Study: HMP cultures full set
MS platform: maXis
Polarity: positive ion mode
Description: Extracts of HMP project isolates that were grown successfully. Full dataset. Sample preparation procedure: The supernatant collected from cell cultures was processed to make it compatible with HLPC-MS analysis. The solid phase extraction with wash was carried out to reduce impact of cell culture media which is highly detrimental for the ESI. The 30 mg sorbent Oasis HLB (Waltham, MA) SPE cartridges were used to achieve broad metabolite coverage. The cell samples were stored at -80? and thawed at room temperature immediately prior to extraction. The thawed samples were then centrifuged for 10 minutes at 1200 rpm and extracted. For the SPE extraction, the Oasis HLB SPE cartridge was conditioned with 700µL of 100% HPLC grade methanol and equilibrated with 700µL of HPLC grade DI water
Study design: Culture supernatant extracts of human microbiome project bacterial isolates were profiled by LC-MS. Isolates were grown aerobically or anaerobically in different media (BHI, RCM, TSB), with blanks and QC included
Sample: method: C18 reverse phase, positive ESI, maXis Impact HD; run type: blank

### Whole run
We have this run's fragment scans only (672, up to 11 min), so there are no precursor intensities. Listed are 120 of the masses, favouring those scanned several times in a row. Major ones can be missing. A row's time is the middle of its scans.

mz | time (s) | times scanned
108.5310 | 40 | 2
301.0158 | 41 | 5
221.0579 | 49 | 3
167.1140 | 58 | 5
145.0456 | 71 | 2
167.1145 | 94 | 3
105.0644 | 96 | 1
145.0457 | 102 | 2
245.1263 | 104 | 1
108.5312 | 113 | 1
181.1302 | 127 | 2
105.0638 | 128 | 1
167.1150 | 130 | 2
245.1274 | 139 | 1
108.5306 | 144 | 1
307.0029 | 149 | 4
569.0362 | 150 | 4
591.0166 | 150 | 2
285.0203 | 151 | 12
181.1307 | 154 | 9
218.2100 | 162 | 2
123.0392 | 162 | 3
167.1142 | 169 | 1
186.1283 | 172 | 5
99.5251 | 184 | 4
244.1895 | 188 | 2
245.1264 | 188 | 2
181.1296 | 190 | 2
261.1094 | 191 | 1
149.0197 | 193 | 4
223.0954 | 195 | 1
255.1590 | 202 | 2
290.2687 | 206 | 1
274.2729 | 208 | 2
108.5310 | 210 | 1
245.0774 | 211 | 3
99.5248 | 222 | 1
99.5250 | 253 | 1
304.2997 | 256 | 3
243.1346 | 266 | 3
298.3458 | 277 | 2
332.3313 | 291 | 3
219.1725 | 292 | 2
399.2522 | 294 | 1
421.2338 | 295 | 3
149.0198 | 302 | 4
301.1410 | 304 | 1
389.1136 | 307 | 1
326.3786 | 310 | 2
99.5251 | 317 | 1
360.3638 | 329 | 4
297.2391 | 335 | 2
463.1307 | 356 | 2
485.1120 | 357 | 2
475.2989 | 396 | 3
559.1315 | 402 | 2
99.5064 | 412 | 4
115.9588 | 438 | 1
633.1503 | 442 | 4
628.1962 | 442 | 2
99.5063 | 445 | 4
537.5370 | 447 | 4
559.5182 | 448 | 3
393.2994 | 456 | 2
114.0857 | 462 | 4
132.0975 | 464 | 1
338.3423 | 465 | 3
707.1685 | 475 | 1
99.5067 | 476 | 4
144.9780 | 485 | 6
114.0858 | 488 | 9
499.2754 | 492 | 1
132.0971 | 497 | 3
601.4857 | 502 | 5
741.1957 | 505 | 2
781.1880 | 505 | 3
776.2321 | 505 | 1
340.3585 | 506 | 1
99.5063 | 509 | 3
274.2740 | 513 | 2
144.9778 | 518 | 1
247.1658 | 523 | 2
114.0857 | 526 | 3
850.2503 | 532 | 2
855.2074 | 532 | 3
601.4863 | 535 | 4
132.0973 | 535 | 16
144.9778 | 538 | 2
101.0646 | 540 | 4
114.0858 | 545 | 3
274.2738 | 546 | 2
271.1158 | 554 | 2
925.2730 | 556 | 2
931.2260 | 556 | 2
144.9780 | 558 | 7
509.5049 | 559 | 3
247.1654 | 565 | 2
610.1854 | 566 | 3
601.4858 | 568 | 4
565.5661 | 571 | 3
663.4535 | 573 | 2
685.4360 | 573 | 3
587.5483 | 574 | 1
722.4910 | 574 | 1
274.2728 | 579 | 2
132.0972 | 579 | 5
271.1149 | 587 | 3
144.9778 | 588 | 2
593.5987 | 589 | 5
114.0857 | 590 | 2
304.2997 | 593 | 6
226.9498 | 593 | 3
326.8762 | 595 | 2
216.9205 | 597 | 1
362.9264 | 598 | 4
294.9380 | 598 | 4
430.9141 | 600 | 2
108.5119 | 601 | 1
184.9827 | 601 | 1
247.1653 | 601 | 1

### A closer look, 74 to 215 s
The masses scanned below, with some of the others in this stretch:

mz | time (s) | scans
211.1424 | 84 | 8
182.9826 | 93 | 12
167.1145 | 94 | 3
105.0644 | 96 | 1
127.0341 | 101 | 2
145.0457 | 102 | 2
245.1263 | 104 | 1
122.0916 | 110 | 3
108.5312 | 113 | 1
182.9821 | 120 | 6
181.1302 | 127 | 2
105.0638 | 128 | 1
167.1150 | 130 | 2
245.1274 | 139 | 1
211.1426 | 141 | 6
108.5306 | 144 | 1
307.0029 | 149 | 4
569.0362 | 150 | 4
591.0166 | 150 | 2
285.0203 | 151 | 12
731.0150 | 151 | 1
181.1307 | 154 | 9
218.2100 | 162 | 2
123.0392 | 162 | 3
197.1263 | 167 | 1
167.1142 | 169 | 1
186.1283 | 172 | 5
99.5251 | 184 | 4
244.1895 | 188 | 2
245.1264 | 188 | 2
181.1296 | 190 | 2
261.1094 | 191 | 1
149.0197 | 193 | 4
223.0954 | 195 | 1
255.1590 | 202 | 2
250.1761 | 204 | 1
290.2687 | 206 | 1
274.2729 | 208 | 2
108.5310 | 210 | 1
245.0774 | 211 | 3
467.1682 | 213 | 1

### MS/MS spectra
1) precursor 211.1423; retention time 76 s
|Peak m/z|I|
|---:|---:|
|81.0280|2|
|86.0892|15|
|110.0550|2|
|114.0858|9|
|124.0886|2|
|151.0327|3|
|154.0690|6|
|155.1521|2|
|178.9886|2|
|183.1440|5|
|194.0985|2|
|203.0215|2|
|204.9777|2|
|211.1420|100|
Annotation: Ion formula probably C11H19N2O2+. A better scan would help confirm this.

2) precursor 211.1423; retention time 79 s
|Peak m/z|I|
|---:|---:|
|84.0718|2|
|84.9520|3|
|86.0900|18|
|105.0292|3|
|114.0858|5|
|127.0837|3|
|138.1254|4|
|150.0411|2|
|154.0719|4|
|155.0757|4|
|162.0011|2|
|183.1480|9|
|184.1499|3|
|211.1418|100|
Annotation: Ion formula C11H19N2O2+; adduct and structure open. A better scan would help confirm this.

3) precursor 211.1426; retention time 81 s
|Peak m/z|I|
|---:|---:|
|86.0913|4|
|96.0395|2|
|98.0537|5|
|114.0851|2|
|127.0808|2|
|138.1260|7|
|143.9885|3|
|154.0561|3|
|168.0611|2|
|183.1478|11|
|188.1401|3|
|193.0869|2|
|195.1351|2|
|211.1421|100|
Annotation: Ion formula C11H19N2O2+; adduct and structure open. A better scan would help confirm this.

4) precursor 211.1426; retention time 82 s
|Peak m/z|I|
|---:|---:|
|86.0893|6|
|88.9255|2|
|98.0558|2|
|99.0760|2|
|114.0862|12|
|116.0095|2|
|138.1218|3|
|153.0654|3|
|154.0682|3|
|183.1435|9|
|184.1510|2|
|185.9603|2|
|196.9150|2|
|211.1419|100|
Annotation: Ion formula probably C11H19N2O2+.

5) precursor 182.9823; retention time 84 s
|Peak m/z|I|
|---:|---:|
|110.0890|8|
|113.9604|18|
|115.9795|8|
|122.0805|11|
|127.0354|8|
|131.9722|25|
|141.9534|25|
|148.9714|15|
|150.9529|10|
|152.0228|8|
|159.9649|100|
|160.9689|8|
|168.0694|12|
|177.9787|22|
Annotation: Reads as inorganic or metal-containing ion. A better scan would help confirm this.

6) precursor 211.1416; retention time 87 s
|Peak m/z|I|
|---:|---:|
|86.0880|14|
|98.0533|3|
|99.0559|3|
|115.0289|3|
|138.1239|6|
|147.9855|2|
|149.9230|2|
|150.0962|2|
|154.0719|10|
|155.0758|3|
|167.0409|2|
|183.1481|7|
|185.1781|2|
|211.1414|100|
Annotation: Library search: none. Formula: undetermined.

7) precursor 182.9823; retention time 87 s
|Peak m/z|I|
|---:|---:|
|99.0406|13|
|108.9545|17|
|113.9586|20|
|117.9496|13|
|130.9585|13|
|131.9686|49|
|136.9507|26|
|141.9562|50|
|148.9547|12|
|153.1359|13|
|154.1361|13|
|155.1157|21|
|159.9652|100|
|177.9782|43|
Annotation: Reads as inorganic or metal-containing ion. A better scan would help confirm this.

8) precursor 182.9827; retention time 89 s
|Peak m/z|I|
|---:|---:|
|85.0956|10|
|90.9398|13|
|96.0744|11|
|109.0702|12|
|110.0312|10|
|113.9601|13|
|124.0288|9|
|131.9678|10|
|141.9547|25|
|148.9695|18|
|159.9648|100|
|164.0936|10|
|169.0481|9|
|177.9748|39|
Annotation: Reads as inorganic or metal-containing ion. A better scan would help confirm this.

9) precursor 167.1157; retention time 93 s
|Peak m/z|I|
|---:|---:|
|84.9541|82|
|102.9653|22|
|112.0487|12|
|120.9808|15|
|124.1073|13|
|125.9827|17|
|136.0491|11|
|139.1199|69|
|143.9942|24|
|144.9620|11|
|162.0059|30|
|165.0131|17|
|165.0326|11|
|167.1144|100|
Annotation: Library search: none. Formula: undetermined. Neutral losses: CO to 139.1199.

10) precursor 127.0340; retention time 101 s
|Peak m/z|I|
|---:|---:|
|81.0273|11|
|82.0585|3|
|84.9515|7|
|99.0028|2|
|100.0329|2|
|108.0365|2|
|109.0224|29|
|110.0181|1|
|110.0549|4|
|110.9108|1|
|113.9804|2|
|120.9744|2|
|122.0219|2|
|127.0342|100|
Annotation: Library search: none. Formula: undetermined. Neutral losses: H2O to 109.0224, CH2O2 to 81.0273.

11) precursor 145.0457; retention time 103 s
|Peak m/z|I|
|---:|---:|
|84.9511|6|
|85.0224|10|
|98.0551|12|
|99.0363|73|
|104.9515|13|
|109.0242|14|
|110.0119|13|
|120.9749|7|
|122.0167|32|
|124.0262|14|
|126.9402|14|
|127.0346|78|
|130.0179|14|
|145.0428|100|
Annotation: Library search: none. Formula: undetermined. Neutral losses: H2O to 127.0346, 2 H2O to 109.0242.

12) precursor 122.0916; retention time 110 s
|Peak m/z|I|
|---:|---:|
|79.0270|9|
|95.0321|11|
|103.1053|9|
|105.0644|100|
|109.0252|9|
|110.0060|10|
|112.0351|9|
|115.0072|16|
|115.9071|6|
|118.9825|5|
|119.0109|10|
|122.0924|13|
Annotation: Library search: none. Formula candidates: C3H12N3O2+ 0.60. If right, neutral C3H11N3O2, [M+H]+. Neutral losses: NH3 to 105.0644.

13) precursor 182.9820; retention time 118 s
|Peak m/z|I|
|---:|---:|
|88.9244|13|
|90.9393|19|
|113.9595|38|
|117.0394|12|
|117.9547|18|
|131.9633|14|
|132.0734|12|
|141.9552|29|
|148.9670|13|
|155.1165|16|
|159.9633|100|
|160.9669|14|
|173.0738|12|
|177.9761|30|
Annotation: Reads as inorganic or metal-containing ion. A better scan would help confirm this.

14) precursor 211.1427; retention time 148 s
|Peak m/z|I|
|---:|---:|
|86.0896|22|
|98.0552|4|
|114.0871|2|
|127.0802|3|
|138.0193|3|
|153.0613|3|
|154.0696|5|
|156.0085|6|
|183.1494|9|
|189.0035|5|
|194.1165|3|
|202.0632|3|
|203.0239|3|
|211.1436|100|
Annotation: Ion formula C11H19N2O2+; adduct and structure open. A better scan would help confirm this.

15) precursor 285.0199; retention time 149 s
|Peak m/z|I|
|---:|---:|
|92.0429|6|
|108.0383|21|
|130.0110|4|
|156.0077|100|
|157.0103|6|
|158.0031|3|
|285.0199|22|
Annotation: [M+H]+ of C10H9ClN4O2S; best candidate, uncertain: Sulfachloropyridazine, Nc1ccc(S(=O)(=O)Nc2ccc(Cl)nn2)cc1.
Structure candidates for C10H9ClN4O2S [M+H]+, most likely first:
- Sulfachloropyridazine, Nc1ccc(S(=O)(=O)Nc2ccc(Cl)nn2)cc1 65%
- something else 35%

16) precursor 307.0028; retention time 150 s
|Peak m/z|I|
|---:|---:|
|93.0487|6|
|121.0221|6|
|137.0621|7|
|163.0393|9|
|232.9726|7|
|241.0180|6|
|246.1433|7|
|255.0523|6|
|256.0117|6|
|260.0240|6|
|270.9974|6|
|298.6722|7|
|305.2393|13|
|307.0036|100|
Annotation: Comes out with scan 15, and together they fit one molecule, C10H9ClN4O2S, as [M+H]+ there and [M+Na]+ here. The ion is then C10H9ClN4NaO2S+.

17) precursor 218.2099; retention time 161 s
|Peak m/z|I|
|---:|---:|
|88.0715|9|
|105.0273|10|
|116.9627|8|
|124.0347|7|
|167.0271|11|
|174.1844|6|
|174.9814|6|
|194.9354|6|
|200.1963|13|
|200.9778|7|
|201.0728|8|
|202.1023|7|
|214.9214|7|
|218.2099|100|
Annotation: Ion formula probably C12H28NO2+. A better scan would help confirm this.

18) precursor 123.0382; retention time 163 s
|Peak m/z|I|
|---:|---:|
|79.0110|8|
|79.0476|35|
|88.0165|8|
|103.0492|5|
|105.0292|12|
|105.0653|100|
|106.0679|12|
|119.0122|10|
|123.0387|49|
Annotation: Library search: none. Formula: undetermined. Neutral losses: CO2 to 79.0476.

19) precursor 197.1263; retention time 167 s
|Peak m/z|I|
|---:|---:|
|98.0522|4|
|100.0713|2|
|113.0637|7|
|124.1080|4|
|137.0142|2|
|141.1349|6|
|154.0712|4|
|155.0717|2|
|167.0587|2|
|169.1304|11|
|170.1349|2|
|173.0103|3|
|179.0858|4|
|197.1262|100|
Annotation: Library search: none. Formula: undetermined. Neutral losses: CO to 169.1304.

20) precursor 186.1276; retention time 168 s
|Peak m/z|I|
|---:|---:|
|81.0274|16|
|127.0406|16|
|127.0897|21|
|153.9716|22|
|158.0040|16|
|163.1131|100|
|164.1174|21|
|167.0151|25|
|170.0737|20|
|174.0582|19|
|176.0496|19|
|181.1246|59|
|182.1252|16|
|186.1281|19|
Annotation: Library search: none. Formula: undetermined.

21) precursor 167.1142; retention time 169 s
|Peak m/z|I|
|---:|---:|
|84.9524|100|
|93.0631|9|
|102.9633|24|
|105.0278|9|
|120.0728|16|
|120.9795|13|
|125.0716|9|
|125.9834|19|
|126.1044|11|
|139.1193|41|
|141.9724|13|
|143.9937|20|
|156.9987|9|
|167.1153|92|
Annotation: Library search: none. Formula: undetermined. Neutral losses: CO to 139.1193.

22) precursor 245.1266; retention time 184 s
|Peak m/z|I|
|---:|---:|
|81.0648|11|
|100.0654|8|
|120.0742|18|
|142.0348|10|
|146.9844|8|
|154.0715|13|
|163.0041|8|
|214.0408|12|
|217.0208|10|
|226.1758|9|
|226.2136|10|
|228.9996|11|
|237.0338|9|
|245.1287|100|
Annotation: Ion formula probably C14H17N2O2+. A better scan would help confirm this.

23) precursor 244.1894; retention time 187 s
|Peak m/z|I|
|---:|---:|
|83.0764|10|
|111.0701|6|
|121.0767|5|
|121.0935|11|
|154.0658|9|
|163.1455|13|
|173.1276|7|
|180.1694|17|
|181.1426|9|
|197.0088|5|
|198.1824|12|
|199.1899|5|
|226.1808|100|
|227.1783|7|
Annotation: [M+H]+ of C13H25NO3; a weak lead is N-Undecanoylglycine, CCCCCCCCCCC(=O)NCC(=O)O or something close to it.
Structure candidates for C13H25NO3 [M+H]+, most likely first:
- N-Undecanoylglycine, CCCCCCCCCCC(=O)NCC(=O)O 43%
- something else 57%
Peak assignments:
- m/z 226.1808 C13H24NO2+

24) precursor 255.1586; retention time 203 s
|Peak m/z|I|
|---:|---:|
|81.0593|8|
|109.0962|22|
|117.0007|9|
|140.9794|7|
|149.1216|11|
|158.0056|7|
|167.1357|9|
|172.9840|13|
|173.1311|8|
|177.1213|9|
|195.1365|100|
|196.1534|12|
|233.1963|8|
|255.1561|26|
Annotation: Ion formula probably C14H23O4+.
Peak assignments:
- m/z 255.1561 C14H23O4+ precursor
- m/z 195.1365 C12H19O2+
- m/z 173.1311 C13H17+

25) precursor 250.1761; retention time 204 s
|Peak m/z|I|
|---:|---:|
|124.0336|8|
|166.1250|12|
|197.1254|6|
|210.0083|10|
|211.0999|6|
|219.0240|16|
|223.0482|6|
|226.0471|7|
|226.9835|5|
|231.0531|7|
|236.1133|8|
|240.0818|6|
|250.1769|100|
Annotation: Ion formula probably C13H25NNaO2+. This ion alone may not settle the call.

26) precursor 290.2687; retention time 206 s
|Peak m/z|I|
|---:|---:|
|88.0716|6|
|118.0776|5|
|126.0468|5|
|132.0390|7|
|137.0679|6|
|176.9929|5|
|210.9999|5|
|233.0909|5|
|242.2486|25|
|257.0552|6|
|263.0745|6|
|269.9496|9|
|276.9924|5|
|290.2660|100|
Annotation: Ion formula probably C16H36NO3+.

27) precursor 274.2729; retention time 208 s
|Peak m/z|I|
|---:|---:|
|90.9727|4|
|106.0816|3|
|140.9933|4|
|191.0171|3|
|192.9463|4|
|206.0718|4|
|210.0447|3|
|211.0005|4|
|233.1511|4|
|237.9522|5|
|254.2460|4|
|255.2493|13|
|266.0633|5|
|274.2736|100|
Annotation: Ion formula probably C16H36NO2+. A better scan would help confirm this.

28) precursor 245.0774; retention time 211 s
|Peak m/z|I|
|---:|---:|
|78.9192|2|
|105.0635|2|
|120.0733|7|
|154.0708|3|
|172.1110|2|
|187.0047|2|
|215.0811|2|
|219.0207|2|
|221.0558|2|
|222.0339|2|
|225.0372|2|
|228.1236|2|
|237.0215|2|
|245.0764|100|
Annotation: Ion formula probably C12H14NaO4+. A better scan would help confirm this.

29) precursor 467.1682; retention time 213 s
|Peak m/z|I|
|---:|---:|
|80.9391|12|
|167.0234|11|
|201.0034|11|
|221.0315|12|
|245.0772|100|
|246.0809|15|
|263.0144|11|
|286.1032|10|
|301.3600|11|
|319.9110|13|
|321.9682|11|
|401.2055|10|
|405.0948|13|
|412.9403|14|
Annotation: Ion formula probably C24H28NaO8+. A better scan would help confirm this.
Peak assignments:
- m/z 263.0144 C10H8NaO7+
- m/z 245.0772 C12H14NaO4+
- m/z 201.0034 C7H5O7+

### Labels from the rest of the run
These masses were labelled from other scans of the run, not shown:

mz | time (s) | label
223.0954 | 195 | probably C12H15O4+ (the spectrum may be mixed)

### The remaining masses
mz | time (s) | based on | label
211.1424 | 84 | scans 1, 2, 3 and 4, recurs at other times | tentatively C11H19N2O2+ (perhaps background, or a peak's tail)
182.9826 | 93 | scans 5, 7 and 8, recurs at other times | probably an inorganic or metal-containing ion (perhaps background, or a peak's tail)
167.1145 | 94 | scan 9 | unknown
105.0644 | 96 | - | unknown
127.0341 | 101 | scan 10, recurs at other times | unknown (perhaps background, or a peak's tail)
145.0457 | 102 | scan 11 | unknown
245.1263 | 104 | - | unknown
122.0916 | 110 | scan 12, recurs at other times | unknown (perhaps background, or a peak's tail)
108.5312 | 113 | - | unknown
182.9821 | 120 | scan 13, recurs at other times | probably an inorganic or metal-containing ion (perhaps background, or a peak's tail)
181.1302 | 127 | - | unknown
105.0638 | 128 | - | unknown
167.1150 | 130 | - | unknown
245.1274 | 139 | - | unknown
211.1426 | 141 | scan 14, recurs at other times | probably C11H19N2O2+ (perhaps background, or a peak's tail)
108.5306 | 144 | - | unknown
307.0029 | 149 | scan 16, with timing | probably [M+Na]+ of the molecule that gives 285.0203 (tentatively Sulfachloropyridazine), often an added standard
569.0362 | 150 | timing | probably [2M+H]+ of the molecule that gives 285.0203 (tentatively Sulfachloropyridazine), often an added standard
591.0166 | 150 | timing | probably [2M+Na]+ of the molecule that gives 285.0203 (tentatively Sulfachloropyridazine), often an added standard
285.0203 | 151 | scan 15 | tentatively Sulfachloropyridazine, C10H9ClN4O2S [M+H]+, often an added standard
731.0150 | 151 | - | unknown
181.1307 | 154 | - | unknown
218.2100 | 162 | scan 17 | tentatively C12H28NO2+
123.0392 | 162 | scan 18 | unknown
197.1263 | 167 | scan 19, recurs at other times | unknown (perhaps background, or a peak's tail)
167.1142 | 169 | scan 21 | unknown
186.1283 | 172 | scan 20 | unknown
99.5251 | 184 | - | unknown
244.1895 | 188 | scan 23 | tentatively N-Undecanoylglycine or an isomer, C13H25NO3 [M+H]+
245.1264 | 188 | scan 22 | tentatively C14H17N2O2+
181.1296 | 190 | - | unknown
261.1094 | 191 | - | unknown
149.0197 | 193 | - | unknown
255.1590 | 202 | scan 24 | tentatively C14H23O4+
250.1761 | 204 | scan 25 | tentatively C13H25NNaO2+
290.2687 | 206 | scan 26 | tentatively C16H36NO3+
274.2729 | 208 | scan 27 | tentatively C16H36NO2+
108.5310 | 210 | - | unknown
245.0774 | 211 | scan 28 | tentatively C12H14NaO4+
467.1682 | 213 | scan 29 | tentatively C24H28NaO8+

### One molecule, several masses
- At 151 s, 4 masses probably come from one molecule, tentatively Sulfachloropyridazine (C10H9ClN4O2S), often an added standard: 285.0203 [M+H]+, 307.0029 [M+Na]+, 569.0362 [2M+H]+ and 591.0166 [2M+Na]+.